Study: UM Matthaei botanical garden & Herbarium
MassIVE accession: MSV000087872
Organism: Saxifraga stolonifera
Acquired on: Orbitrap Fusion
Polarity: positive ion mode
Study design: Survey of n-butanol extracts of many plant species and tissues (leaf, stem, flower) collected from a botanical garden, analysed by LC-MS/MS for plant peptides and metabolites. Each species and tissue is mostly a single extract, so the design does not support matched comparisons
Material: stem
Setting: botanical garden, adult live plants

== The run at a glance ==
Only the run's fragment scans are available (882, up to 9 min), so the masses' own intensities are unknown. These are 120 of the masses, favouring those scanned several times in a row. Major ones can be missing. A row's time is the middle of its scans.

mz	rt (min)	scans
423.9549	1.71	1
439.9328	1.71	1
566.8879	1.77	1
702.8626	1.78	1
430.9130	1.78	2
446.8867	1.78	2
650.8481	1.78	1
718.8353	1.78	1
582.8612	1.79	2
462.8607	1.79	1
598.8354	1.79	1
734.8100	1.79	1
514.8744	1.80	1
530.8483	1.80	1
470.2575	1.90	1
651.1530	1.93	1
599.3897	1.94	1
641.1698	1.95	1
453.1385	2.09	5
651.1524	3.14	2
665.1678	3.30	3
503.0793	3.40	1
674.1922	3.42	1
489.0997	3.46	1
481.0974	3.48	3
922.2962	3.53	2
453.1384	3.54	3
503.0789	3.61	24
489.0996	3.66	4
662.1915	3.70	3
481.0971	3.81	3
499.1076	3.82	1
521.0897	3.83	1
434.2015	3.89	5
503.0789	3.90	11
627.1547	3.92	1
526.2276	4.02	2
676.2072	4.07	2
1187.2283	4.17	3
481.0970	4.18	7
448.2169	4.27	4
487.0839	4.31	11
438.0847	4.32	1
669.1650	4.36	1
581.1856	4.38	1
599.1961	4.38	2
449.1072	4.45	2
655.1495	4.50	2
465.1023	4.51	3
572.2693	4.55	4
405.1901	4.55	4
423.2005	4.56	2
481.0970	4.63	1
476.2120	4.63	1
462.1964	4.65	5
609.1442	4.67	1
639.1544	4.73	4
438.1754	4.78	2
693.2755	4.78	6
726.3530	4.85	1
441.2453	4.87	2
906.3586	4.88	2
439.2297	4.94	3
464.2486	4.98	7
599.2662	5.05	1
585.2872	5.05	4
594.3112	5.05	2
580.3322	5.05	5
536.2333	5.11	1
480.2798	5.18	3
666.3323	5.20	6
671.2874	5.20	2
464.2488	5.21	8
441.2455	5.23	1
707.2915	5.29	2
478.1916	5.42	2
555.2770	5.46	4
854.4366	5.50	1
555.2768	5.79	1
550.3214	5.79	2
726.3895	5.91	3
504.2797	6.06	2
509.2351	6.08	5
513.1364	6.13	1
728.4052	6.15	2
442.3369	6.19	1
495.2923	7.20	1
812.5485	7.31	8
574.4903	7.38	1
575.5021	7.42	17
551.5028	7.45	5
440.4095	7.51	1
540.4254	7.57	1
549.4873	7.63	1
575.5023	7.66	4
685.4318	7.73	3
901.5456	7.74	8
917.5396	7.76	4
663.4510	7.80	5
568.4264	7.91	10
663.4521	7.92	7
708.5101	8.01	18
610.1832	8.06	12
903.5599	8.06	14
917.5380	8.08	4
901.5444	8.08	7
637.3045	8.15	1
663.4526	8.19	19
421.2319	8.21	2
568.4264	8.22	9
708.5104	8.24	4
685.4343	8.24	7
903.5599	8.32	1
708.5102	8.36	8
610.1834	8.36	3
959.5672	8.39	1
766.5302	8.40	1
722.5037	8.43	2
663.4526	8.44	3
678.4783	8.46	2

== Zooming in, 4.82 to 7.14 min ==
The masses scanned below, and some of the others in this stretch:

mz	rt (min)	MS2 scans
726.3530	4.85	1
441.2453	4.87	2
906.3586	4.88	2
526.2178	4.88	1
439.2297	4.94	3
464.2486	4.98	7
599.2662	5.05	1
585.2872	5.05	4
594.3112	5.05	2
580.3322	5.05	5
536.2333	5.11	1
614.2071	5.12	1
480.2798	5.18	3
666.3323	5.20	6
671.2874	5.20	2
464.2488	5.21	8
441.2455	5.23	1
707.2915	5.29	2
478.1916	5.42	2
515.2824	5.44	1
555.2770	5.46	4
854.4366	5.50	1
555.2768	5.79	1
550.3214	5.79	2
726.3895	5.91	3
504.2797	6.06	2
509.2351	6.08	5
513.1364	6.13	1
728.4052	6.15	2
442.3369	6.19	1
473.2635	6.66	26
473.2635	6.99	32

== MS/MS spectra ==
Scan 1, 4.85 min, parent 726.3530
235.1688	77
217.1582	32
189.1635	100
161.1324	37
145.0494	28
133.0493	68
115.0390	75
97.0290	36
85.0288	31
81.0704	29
C32H56NO17+; most likely C32H52O17 as [M+NH4]+. No structure assigned. Confidence 0.97. Class: Prenol lipids.
Peak formulas, by exact mass:
- 81.0704 = C6H9+
- 85.0288 = C4H5O2+
- 97.0290 = C5H5O2+
- 115.0390 = C5H7O3+
- 133.0493 = C5H9O4+
- 145.0494 = C6H9O4+
- 161.1324 = C12H17+
- 189.1635 = C14H21+
- 217.1582 = C15H21O+
- 235.1688 = C15H23O2+

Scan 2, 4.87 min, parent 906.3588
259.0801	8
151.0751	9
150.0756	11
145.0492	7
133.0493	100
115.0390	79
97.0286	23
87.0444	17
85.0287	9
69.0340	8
C40H60NO22+; most likely C40H56O22 as [M+NH4]+. No structure assigned. Confidence 0.81.
Peak formulas, by exact mass:
- 69.0340 = C4H5O+
- 85.0287 = C4H5O2+
- 87.0444 = C4H7O2+
- 97.0286 = C5H5O2+
- 115.0390 = C5H7O3+
- 133.0493 = C5H9O4+
- 145.0492 = C6H9O4+
- 150.0756 = C5H12NO4+
- 151.0751 = C9H11O2+

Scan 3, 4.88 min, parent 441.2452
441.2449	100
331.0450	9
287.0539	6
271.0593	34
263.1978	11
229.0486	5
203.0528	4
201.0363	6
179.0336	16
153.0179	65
C21H38NaO8+; most likely C21H38O8 as [M+Na]+. No structure assigned. This scan alone may not settle the call. Confidence 0.92.
Peak formulas, by exact mass:
- 153.0179 = C7H5O4+
- 179.0336 = C9H7O4+
- 201.0363 = C6H10NaO6+
- 203.0528 = C6H12NaO6+
- 263.1978 = C15H28NaO2+
- 441.2449 = precursor

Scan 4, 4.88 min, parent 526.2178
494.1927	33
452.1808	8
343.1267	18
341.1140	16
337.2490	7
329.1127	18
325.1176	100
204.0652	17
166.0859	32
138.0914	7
C27H32N3O8+; most likely C27H31N3O8 as [M+H]+. No structure assigned. Confidence 0.85. Class: Tetrapyrroles and derivatives.
Peak formulas, by exact mass:
- 138.0914 = C8H12NO+
- 166.0859 = C9H12NO2+
- 204.0652 = C11H10NO3+
- 325.1176 = C18H17N2O4+
- 329.1127 = C17H17N2O5+
- 341.1140 = C18H17N2O5+
- 343.1267 = C15H21NO8+•
- 452.1808 = C24H26N3O6+
- 494.1927 = C26H28N3O7+

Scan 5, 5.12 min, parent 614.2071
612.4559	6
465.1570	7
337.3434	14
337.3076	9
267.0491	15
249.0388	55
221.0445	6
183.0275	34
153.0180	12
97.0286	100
C27H36NO15+; most likely C27H32O15 as [M+NH4]+. No structure assigned. Confidence 0.91. Class: Organooxygen compounds.
Peak formulas, by exact mass:
- 97.0286 = C5H5O2+
- 153.0180 = C7H5O4+
- 221.0445 = C11H9O5+
- 249.0388 = C12H9O6+
- 267.0491 = C12H11O7+
- 465.1570 = C26H25O8+

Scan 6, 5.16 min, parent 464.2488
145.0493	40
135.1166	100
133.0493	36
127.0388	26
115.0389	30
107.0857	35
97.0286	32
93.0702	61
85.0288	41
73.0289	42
C21H38NO10+; most likely C21H34O10 as [M+NH4]+. No structure assigned. Confidence 0.99. Class: Prenol lipids.
Peak formulas, by exact mass:
- 73.0289 = C3H5O2+
- 85.0288 = C4H5O2+
- 93.0702 = C7H9+
- 97.0286 = C5H5O2+
- 107.0857 = C8H11+
- 115.0389 = C5H7O3+
- 127.0388 = C6H7O3+
- 133.0493 = C5H9O4+
- 135.1166 = C10H15+
- 145.0493 = C6H9O4+
Ranked candidates for C21H34O10 [M+NH4]+:
- CC1(C)C2CC=C(COC3OC(COC4OCC(O)(CO)C4O)C(O)C(O)C3O)C1C2 7%
- CC1(C)C2CC=C(COC3OC(COC4OC(CO)C(O)C4O)C(O)C(O)C3O)C1C2 6%
- CC1(C)C2C=C(COC3OC(COC4OCC(O)(CO)C4O)C(O)C(O)C3O)CC1C2 6%
- CC1(C)C2CC=C(COC3OC(COC4OCC(O)C(O)C4O)C(O)C(O)C3O)C1C2 5%
- something else 76%

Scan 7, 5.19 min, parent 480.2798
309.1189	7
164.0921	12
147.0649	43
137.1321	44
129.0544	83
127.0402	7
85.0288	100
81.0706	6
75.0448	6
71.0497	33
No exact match. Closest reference: a known compound, CC1(C)C2CCC(COC3OC(COC4OCC(O)(CO)C4O)C(O)C(O)C3O)C1C2 ([M+NH4]+ 466.2647), shifted by +14.0157 (+CH2). Ion C22H42NO10+, neutral C22H38O10. The formula is firmer than the structure.
Peak formulas, by exact mass:
- 71.0497 = C4H7O+
- 75.0448 = C3H7O2+
- 81.0706 = C6H9+
- 85.0288 = C4H5O2+
- 129.0544 = C6H9O3+
- 137.1321 = C10H17+
- 147.0649 = C6H11O4+
- 164.0921 = C6H14NO4+
- 309.1189 = C12H21O9+

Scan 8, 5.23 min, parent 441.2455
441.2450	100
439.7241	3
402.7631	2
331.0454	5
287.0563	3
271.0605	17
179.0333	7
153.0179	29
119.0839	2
C21H38NaO8+; most likely C21H38O8 as [M+Na]+. No structure assigned. This scan alone may not settle the call. Confidence 0.81.
Peak formulas, by exact mass:
- 153.0179 = C7H5O4+
- 179.0333 = C9H7O4+
- 441.2450 = precursor

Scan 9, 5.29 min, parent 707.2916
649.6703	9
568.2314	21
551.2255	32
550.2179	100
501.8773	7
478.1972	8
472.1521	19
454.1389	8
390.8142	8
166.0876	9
C36H43N4O11+; most likely C36H42N4O11 as [M+H]+. No structure assigned. This scan alone may not settle the call. Confidence 0.71.
Peak formulas, by exact mass:
- 454.1389 = C26H20N3O5+
- 472.1521 = C26H22N3O6+
- 478.1972 = C26H28N3O6+
- 550.2179 = C29H32N3O8+

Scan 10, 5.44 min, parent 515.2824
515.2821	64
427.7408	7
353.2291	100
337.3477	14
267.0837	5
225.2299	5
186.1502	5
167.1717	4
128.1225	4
Ion formula probably C24H44NaO10+. Confidence 0.51.
Peak formulas, by exact mass:
- 267.0837 = C11H16NaO6+
- 353.2291 = C18H34NaO5+
- 515.2821 = precursor

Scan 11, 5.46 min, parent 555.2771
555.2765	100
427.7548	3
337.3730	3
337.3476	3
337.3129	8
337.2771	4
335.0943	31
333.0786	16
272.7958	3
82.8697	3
Ion formula probably C26H44NaO11+. This scan alone may not settle the call. Confidence 0.72.
Peak formulas, by exact mass:
- 333.0786 = C11H18NaO10+
- 335.0943 = C11H20NaO10+
- 555.2765 = precursor

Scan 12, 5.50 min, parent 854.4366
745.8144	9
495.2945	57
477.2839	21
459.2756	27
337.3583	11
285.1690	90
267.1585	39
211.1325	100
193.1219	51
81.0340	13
Ion formula probably C39H68NO19+. Confidence 0.68.
Peak formulas, by exact mass:
- 81.0340 = C5H5O+
- 193.1219 = C12H17O2+
- 211.1325 = C12H19O3+
- 267.1585 = C15H23O4+
- 285.1690 = C15H25O5+
- 459.2756 = C27H39O6+
- 477.2839 = C27H41O7+
- 495.2945 = C27H43O8+

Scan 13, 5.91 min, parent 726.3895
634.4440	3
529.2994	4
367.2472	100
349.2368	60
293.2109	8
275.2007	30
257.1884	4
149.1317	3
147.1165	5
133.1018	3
Ion formula probably C33H60NO16+. Confidence 0.68.
Peak formulas, by exact mass:
- 147.1165 = C11H15+
- 275.2007 = C18H27O2+
- 293.2109 = C18H29O3+
- 349.2368 = C21H33O4+
- 367.2472 = C21H35O5+

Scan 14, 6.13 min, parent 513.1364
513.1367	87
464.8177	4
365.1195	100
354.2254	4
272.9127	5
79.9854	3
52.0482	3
Ion formula probably C24H26NaO11+. Confidence 0.51.
Peak formulas, by exact mass:
- 365.1195 = C16H22NaO8+
- 513.1367 = precursor

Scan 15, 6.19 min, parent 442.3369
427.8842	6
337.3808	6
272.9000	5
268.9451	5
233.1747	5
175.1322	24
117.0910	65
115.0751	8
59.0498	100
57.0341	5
[M+NH4]+ of C21H44O8, probably PPG (7), CC(O)COC(C)COC(C)COC(C)COC(C)COC(C)COC(C)CO. Confidence 0.85. Class: Organooxygen compounds.
Peak formulas, by exact mass:
- 57.0341 = C3H5O+
- 59.0498 = C3H7O+
- 115.0751 = C6H11O2+
- 117.0910 = C6H13O2+
- 175.1322 = C9H19O3+
- 233.1747 = C12H25O4+
Ranked candidates for C21H44O8 [M+NH4]+:
- PPG (7), CC(O)COC(C)COC(C)COC(C)COC(C)COC(C)COC(C)CO 85%
- CC(O)COCC(C)OCC(C)OCC(C)OCC(C)OCC(C)OCC(C)O 3%
- something else 12%

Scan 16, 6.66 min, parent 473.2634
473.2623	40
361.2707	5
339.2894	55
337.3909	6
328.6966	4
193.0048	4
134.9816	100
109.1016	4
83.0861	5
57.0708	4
[M+Na]+ of C22H43O7P; a weak lead is CCCCCCCCC=CCCCCCCCC(=O)OCC(O)COP(=O)(O)OC or something close to it. Confidence 0.52. Class: Glycerophospholipids.
Peak formulas, by exact mass:
- 57.0708 = C4H9+
- 83.0861 = C6H11+
- 109.1016 = C8H13+
- 134.9816 = CH5NaO4P+
- 339.2894 = C21H39O3+
- 361.2707 = C21H38NaO3+
- 473.2623 = precursor

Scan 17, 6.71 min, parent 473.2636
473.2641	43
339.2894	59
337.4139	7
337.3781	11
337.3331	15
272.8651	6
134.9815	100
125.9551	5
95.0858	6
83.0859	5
[M+Na]+ of C22H43O7P; a weak lead is CCCCCCCCC=CCCCCCCCC(=O)OCC(O)COP(=O)(O)OC or something close to it. Confidence 0.51. Class: Glycerophospholipids.
Peak formulas, by exact mass:
- 83.0859 = C6H11+
- 95.0858 = C7H11+
- 134.9815 = CH5NaO4P+
- 339.2894 = C21H39O3+
- 473.2641 = precursor
Ranked candidates for C22H43O7P [M+Na]+:
- CCCCCCCCC=CCCCCCCCC(=O)OCC(O)COP(=O)(O)OC 39%
- CCCCCCCCC=CCCCCCCCC(=O)OC(CO)COP(=O)(O)OC 29%
- something else 32%

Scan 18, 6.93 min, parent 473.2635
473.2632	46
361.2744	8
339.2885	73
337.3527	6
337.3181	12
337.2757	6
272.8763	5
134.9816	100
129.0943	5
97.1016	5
Ion formula probably C22H43NaO7P+. Confidence 0.74. Class: Glycerophospholipids.
Peak formulas, by exact mass:
- 97.1016 = C7H13+
- 134.9816 = CH5NaO4P+
- 337.2757 = C21H37O3+
- 473.2632 = precursor
Ranked candidates for C22H43O7P [M+Na]+:
- CCCCCCCCC=CCCCCCCCC(=O)OC(CO)COP(=O)(O)OC 17%
- CCCCCCCCC=CCCCCCCCC(=O)OCC(O)COP(=O)(O)OC 6%
- something else 77%

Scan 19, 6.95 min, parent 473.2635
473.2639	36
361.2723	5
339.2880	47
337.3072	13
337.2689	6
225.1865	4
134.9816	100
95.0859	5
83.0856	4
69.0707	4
[M+Na]+ of C22H43O7P; a weak lead is CCCCCCCCC=CCCCCCCCC(=O)OCC(O)COP(=O)(O)OC or something close to it. Confidence 0.51. Class: Glycerophospholipids.
Peak formulas, by exact mass:
- 83.0856 = C6H11+
- 95.0859 = C7H11+
- 134.9816 = CH5NaO4P+
- 337.3072 = C20H42NaO2+
- 361.2723 = C21H38NaO3+
- 473.2639 = precursor
Ranked candidates for C22H43O7P [M+Na]+:
- CCCCCCCCC=CCCCCCCCC(=O)OCC(O)COP(=O)(O)OC 36%
- CCCCCCCCC=CCCCCCCCC(=O)OC(CO)COP(=O)(O)OC 16%
- something else 48%

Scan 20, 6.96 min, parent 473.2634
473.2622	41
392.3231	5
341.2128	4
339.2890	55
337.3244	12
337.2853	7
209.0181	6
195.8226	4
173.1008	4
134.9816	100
[M+Na]+ of C22H43O7P; a weak lead is CCCCCCCCC=CCCCCCCCC(=O)OCC(O)COP(=O)(O)OC or something close to it. Confidence 0.51. Class: Glycerophospholipids.
Peak formulas, by exact mass:
- 134.9816 = CH5NaO4P+
- 209.0181 = C4H11NaO6P+
- 337.2853 = C18H42O3P+
- 473.2622 = precursor
Ranked candidates for C22H43O7P [M+Na]+:
- CCCCCCCCC=CCCCCCCCC(=O)OCC(O)COP(=O)(O)OC 39%
- CCCCCCCCC=CCCCCCCCC(=O)OC(CO)COP(=O)(O)OC 29%
- something else 32%

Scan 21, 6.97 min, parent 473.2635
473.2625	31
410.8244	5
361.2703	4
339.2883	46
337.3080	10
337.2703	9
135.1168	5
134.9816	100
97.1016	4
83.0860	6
[M+Na]+ of C22H43O7P; a weak lead is CCCCCCCCC=CCCCCCCCC(=O)OC(CO)COP(=O)(O)OC or something close to it. Confidence 0.51. Class: Glycerophospholipids.
Peak formulas, by exact mass:
- 83.0860 = C6H11+
- 97.1016 = C7H13+
- 134.9816 = CH5NaO4P+
- 135.1168 = C10H15+
- 337.2703 = C19H38NaO3+
- 337.3080 = C20H42NaO2+
- 361.2703 = C21H38NaO3+
- 473.2625 = precursor

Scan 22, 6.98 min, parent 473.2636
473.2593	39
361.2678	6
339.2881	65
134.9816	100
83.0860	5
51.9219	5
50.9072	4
[M+Na]+ of C22H43O7P; a weak lead is CCCCCCCCC=CCCCCCCCC(=O)OC(CO)COP(=O)(O)OC or something close to it. Confidence 0.51. Class: Glycerophospholipids.
Peak formulas, by exact mass:
- 83.0860 = C6H11+
- 134.9816 = CH5NaO4P+
- 473.2593 = precursor

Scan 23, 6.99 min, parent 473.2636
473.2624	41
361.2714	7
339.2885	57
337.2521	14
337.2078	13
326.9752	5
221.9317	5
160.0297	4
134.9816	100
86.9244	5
[M+Na]+ of C22H43O7P; a weak lead is CCCCCCCCC=CCCCCCCCC(=O)OCC(O)COP(=O)(O)OC or something close to it. Confidence 0.52. Class: Glycerophospholipids.
Peak formulas, by exact mass:
- 134.9816 = CH5NaO4P+
- 337.2521 = C17H38O4P+
- 361.2714 = C21H38NaO3+
- 473.2624 = precursor
Ranked candidates for C22H43O7P [M+Na]+:
- CCCCCCCCC=CCCCCCCCC(=O)OCC(O)COP(=O)(O)OC 35%
- CCCCCCCCC=CCCCCCCCC(=O)OC(CO)COP(=O)(O)OC 27%
- something else 38%

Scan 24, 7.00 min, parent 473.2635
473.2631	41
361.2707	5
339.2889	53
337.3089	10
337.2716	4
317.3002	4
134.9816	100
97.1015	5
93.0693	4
[M+Na]+ of C22H43O7P; a weak lead is CCCCCCCCC=CCCCCCCCC(=O)OC(CO)COP(=O)(O)OC or something close to it. Confidence 0.51. Class: Glycerophospholipids.
Peak formulas, by exact mass:
- 97.1015 = C7H13+
- 134.9816 = CH5NaO4P+
- 337.2716 = C19H38NaO3+
- 337.3089 = C20H42NaO2+
- 361.2707 = C21H38NaO3+
- 473.2631 = precursor

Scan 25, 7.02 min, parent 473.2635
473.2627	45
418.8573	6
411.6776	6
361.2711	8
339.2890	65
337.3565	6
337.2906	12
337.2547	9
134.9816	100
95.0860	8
[M+Na]+ of C22H43O7P; a weak lead is CCCCCCCCC=CCCCCCCCC(=O)OCC(O)COP(=O)(O)OC or something close to it. Confidence 0.51. Class: Glycerophospholipids.
Peak formulas, by exact mass:
- 95.0860 = C7H11+
- 134.9816 = CH5NaO4P+
- 361.2711 = C21H38NaO3+
- 473.2627 = precursor
Ranked candidates for C22H43O7P [M+Na]+:
- CCCCCCCCC=CCCCCCCCC(=O)OCC(O)COP(=O)(O)OC 39%
- CCCCCCCCC=CCCCCCCCC(=O)OC(CO)COP(=O)(O)OC 29%
- something else 32%

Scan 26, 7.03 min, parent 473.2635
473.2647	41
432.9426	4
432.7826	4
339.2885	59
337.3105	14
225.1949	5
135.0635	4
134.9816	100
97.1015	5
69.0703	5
Ion formula probably C22H43NaO7P+. Confidence 0.74. Class: Glycerophospholipids.
Peak formulas, by exact mass:
- 69.0703 = C5H9+
- 97.1015 = C7H13+
- 134.9816 = CH5NaO4P+
- 473.2647 = precursor
Ranked candidates for C22H43O7P [M+Na]+:
- CCCCCCCCC=CCCCCCCCC(=O)OC(CO)COP(=O)(O)OC 17%
- CCCCCCCCC=CCCCCCCCC(=O)OCC(O)COP(=O)(O)OC 6%
- something else 77%

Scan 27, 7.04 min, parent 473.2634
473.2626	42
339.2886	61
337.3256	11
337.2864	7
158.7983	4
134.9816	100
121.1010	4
[M+Na]+ of C22H43O7P; a weak lead is CCCCCCCCC=CCCCCCCCC(=O)OCC(O)COP(=O)(O)OC or something close to it. Confidence 0.51. Class: Glycerophospholipids.
Peak formulas, by exact mass:
- 134.9816 = CH5NaO4P+
- 337.2864 = C18H42O3P+
- 473.2626 = precursor
Ranked candidates for C22H43O7P [M+Na]+:
- CCCCCCCCC=CCCCCCCCC(=O)OCC(O)COP(=O)(O)OC 39%
- CCCCCCCCC=CCCCCCCCC(=O)OC(CO)COP(=O)(O)OC 29%
- something else 32%

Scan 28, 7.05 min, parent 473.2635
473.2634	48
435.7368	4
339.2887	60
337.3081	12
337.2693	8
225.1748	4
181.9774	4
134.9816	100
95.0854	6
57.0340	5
[M+Na]+ of C22H43O7P; a weak lead is CCCCCCCCC=CCCCCCCCC(=O)OC(CO)COP(=O)(O)OC or something close to it. Confidence 0.51. Class: Glycerophospholipids.
Peak formulas, by exact mass:
- 57.0340 = C3H5O+
- 95.0854 = C7H11+
- 134.9816 = CH5NaO4P+
- 337.3081 = C20H42NaO2+
- 473.2634 = precursor

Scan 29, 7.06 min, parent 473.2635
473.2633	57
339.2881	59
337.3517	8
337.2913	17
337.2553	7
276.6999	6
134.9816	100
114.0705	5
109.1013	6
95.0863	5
[M+Na]+ of C22H43O7P; a weak lead is CCCCCCCCC=CCCCCCCCC(=O)OCC(O)COP(=O)(O)OC or something close to it. Confidence 0.51. Class: Glycerophospholipids.
Peak formulas, by exact mass:
- 95.0863 = C7H11+
- 109.1013 = C8H13+
- 134.9816 = CH5NaO4P+
- 473.2633 = precursor
Ranked candidates for C22H43O7P [M+Na]+:
- CCCCCCCCC=CCCCCCCCC(=O)OCC(O)COP(=O)(O)OC 39%
- CCCCCCCCC=CCCCCCCCC(=O)OC(CO)COP(=O)(O)OC 29%
- something else 32%

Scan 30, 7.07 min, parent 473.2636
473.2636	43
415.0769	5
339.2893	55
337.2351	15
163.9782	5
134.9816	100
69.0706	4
Ion formula probably C22H43NaO7P+. Confidence 0.74. Class: Glycerophospholipids.
Peak formulas, by exact mass:
- 134.9816 = CH5NaO4P+
- 337.2351 = C18H34NaO4+
- 339.2893 = C21H39O3+
- 473.2636 = precursor
Ranked candidates for C22H43O7P [M+Na]+:
- CCCCCCCCC=CCCCCCCCC(=O)OC(CO)COP(=O)(O)OC 18%
- CCCCCCCCC=CCCCCCCCC(=O)OCC(O)COP(=O)(O)OC 6%
- something else 76%

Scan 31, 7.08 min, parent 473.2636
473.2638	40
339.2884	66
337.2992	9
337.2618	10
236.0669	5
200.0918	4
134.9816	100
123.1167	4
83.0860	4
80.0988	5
[M+Na]+ of C22H43O7P; a weak lead is CCCCCCCCC=CCCCCCCCC(=O)OC(CO)COP(=O)(O)OC or something close to it. Confidence 0.51. Class: Glycerophospholipids.
Peak formulas, by exact mass:
- 123.1167 = C9H15+
- 134.9816 = CH5NaO4P+
- 473.2638 = precursor

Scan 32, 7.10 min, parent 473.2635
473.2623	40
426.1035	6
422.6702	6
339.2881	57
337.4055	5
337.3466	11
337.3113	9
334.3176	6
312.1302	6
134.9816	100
[M+Na]+ of C22H43O7P; a weak lead is CCCCCCCCC=CCCCCCCCC(=O)OCC(O)COP(=O)(O)OC or something close to it. Confidence 0.51. Class: Glycerophospholipids. This scan alone may not settle the call.
Peak formulas, by exact mass:
- 134.9816 = CH5NaO4P+
- 473.2623 = precursor
Ranked candidates for C22H43O7P [M+Na]+:
- CCCCCCCCC=CCCCCCCCC(=O)OCC(O)COP(=O)(O)OC 35%
- CCCCCCCCC=CCCCCCCCC(=O)OC(CO)COP(=O)(O)OC 26%
- something else 39%

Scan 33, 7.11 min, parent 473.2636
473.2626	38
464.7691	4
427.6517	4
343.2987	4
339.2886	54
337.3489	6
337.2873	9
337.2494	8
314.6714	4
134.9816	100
[M+Na]+ of C22H43O7P; a weak lead is CCCCCCCCC=CCCCCCCCC(=O)OCC(O)COP(=O)(O)OC or something close to it. Confidence 0.51. Class: Glycerophospholipids. This scan alone may not settle the call.
Peak formulas, by exact mass:
- 134.9816 = CH5NaO4P+
- 337.2494 = C17H38O4P+
- 337.2873 = C18H42O3P+
- 473.2626 = precursor
Ranked candidates for C22H43O7P [M+Na]+:
- CCCCCCCCC=CCCCCCCCC(=O)OCC(O)COP(=O)(O)OC 31%
- CCCCCCCCC=CCCCCCCCC(=O)OC(CO)COP(=O)(O)OC 24%
- something else 45%

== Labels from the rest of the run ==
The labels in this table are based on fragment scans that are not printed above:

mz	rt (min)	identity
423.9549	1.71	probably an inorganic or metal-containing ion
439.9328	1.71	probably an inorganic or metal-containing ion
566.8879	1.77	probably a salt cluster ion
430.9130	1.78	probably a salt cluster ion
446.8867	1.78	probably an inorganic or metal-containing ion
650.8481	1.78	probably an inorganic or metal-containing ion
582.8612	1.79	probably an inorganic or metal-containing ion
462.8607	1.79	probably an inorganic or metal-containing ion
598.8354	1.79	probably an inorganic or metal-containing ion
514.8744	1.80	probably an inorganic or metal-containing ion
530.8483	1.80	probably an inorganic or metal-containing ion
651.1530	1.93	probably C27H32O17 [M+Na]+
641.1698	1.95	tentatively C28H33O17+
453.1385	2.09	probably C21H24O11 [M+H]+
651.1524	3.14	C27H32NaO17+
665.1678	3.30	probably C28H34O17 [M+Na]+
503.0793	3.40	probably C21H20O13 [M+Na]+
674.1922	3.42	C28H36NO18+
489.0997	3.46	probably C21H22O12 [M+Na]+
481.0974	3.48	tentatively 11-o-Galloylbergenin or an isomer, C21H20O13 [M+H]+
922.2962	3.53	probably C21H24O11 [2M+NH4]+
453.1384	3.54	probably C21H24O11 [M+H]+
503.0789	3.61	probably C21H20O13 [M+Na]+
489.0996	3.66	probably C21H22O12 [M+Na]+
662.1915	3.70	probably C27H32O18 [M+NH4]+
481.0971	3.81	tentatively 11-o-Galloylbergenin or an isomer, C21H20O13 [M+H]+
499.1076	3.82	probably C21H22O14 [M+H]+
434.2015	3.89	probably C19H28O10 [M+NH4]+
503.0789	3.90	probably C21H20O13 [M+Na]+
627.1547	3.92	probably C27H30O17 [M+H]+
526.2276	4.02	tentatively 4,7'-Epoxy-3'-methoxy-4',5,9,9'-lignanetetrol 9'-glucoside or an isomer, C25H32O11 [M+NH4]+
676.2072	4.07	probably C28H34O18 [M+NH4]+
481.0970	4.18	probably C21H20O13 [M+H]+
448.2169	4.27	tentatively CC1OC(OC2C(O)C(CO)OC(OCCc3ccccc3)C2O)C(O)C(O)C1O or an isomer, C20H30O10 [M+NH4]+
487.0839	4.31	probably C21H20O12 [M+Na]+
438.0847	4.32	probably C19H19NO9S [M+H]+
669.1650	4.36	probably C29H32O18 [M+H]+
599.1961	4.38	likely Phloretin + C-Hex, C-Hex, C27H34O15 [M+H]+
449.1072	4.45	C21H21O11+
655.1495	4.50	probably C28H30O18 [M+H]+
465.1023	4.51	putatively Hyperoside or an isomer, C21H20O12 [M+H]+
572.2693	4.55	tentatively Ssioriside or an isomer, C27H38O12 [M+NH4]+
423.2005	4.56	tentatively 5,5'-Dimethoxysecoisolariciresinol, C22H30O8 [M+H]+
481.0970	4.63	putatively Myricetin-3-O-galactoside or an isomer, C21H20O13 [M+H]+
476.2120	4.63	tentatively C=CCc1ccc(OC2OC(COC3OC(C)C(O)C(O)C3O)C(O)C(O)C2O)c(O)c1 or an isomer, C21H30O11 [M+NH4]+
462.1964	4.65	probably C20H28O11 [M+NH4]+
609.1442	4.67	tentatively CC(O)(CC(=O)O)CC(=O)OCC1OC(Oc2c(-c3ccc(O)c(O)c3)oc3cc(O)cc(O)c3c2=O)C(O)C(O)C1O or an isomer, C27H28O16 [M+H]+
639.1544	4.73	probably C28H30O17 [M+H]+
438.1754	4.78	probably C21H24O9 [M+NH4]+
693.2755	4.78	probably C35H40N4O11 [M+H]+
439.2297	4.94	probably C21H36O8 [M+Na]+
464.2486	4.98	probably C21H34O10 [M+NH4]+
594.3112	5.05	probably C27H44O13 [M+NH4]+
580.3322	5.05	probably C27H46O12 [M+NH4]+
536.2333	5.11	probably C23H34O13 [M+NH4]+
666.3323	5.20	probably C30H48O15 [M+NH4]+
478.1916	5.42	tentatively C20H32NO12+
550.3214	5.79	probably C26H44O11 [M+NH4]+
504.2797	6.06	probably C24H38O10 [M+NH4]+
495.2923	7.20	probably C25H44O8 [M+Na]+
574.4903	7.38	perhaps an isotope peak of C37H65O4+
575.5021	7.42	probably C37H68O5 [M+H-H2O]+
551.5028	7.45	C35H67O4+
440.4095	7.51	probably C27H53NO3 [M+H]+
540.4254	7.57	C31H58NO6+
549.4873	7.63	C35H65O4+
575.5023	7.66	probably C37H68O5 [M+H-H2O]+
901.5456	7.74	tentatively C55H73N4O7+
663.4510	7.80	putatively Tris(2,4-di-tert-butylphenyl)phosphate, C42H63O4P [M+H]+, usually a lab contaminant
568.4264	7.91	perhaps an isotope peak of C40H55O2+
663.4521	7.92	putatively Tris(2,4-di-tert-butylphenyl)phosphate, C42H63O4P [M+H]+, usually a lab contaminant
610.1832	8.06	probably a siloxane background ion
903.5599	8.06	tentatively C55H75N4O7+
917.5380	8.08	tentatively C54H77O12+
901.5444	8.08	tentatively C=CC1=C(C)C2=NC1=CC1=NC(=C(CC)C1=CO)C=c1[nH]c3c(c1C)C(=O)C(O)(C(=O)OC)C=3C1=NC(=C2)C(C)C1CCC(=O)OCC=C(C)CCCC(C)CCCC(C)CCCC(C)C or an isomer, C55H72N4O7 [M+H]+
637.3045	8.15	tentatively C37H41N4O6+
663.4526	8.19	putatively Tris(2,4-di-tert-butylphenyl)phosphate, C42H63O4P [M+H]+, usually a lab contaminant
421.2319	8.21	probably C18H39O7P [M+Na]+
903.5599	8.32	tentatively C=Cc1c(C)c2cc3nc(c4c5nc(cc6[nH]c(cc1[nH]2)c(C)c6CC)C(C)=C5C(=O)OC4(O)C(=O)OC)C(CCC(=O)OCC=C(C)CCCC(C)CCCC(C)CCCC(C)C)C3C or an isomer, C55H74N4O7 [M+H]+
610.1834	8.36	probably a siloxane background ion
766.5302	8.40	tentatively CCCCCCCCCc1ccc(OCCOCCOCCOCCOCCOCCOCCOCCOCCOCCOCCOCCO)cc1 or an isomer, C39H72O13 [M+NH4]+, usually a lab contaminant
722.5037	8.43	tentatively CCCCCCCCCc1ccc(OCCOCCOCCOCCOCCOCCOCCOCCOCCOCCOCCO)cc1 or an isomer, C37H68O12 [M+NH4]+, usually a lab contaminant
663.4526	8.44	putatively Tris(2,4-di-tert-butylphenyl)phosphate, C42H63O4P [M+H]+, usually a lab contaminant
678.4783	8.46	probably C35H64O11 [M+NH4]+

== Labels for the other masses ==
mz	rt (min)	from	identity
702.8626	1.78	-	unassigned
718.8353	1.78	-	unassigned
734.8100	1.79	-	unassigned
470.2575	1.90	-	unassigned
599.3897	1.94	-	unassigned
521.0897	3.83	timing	probably [M+Na]+ of the molecule that gives 499.1076 (C21H22O14)
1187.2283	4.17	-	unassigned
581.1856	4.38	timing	probably [M+H-H2O]+ of the molecule that gives 599.1961 (likely Phloretin + C-Hex, C-Hex)
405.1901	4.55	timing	probably [M+H-H2O]+ of the molecule that gives 423.2005 (tentatively 5,5'-Dimethoxysecoisolariciresinol)
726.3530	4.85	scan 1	probably C32H52O17 [M+NH4]+
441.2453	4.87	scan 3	probably C21H38O8 [M+Na]+
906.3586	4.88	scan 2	probably C40H56O22 [M+NH4]+
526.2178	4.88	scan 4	probably C27H31N3O8 [M+H]+
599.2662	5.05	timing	probably [M+Na]+ of the molecule that gives 594.3112 (C27H44O13)
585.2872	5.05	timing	probably [M+Na]+ of the molecule that gives 580.3322 (C27H46O12)
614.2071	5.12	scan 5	probably C27H32O15 [M+NH4]+
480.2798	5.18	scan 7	probably C22H38O10 [M+NH4]+
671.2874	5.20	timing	probably [M+Na]+ of the molecule that gives 666.3323 (C30H48O15)
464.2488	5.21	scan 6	probably C21H34O10 [M+NH4]+
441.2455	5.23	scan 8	probably C21H38O8 [M+Na]+
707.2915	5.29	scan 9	probably C36H42N4O11 [M+H]+
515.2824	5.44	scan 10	tentatively C24H44NaO10+
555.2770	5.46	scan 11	tentatively C26H44NaO11+
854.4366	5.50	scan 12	tentatively C39H68NO19+
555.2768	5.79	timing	probably [M+Na]+ of the molecule that gives 550.3214 (C26H44O11)
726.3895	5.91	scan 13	tentatively C33H60NO16+
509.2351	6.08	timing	probably [M+Na]+ of the molecule that gives 504.2797 (C24H38O10)
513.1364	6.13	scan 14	tentatively C24H26NaO11+
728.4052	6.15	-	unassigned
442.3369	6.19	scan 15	likely PPG (7), C21H44O8 [M+NH4]+, usually a lab contaminant
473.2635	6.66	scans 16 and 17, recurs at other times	tentatively CCCCCCCCC=CCCCCCCCC(=O)OCC(O)COP(=O)(O)OC or an isomer, C22H43O7P [M+Na]+ (perhaps background, or a peak's tail)
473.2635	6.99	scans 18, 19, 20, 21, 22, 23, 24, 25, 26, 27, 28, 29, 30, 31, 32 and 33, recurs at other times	tentatively CCCCCCCCC=CCCCCCCCC(=O)OCC(O)COP(=O)(O)OC or an isomer, C22H43O7P [M+Na]+ (perhaps background, or a peak's tail)
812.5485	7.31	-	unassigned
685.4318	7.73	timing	probably [M+Na]+ of the molecule that gives 663.4510 (putatively Tris(2,4-di-tert-butylphenyl)phosphate), usually a lab contaminant
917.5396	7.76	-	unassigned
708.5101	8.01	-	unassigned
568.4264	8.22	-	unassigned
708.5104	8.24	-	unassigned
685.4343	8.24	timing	probably [M+Na]+ of the molecule that gives 663.4526 (putatively Tris(2,4-di-tert-butylphenyl)phosphate), usually a lab contaminant
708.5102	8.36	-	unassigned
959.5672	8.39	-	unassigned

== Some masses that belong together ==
- At 3.82 min, 2 masses probably come from one molecule, C21H22O14: 499.1076 [M+H]+ and 521.0897 [M+Na]+.
- At 4.38 min, 2 masses probably come from one molecule, likely Phloretin + C-Hex, C-Hex (C27H34O15): 599.1961 [M+H]+ and 581.1856 [M+H-H2O]+.
- At 4.56 min, 2 masses probably come from one molecule, tentatively 5,5'-Dimethoxysecoisolariciresinol (C22H30O8): 423.2005 [M+H]+ and 405.1901 [M+H-H2O]+.
- At 5.05 min, 2 masses probably come from one molecule, C27H44O13: 594.3112 [M+NH4]+ and 599.2662 [M+Na]+.
- At 5.05 min, 2 masses probably come from one molecule, C27H46O12: 580.3322 [M+NH4]+ and 585.2872 [M+Na]+.
- At 5.20 min, 2 masses probably come from one molecule, C30H48O15: 666.3323 [M+NH4]+ and 671.2874 [M+Na]+.
- At 5.79 min, 2 masses probably come from one molecule, C26H44O11: 550.3214 [M+NH4]+ and 555.2768 [M+Na]+.
- At 6.06 min, 2 masses probably come from one molecule, C24H38O10: 504.2797 [M+NH4]+ and 509.2351 [M+Na]+.
- At 7.80 min, 2 masses probably come from one molecule, putatively Tris(2,4-di-tert-butylphenyl)phosphate (C42H63O4P), usually a lab contaminant: 663.4510 [M+H]+ and 685.4318 [M+Na]+.
- At 8.19 min, 2 masses probably come from one molecule, putatively Tris(2,4-di-tert-butylphenyl)phosphate (C42H63O4P), usually a lab contaminant: 663.4526 [M+H]+ and 685.4343 [M+Na]+.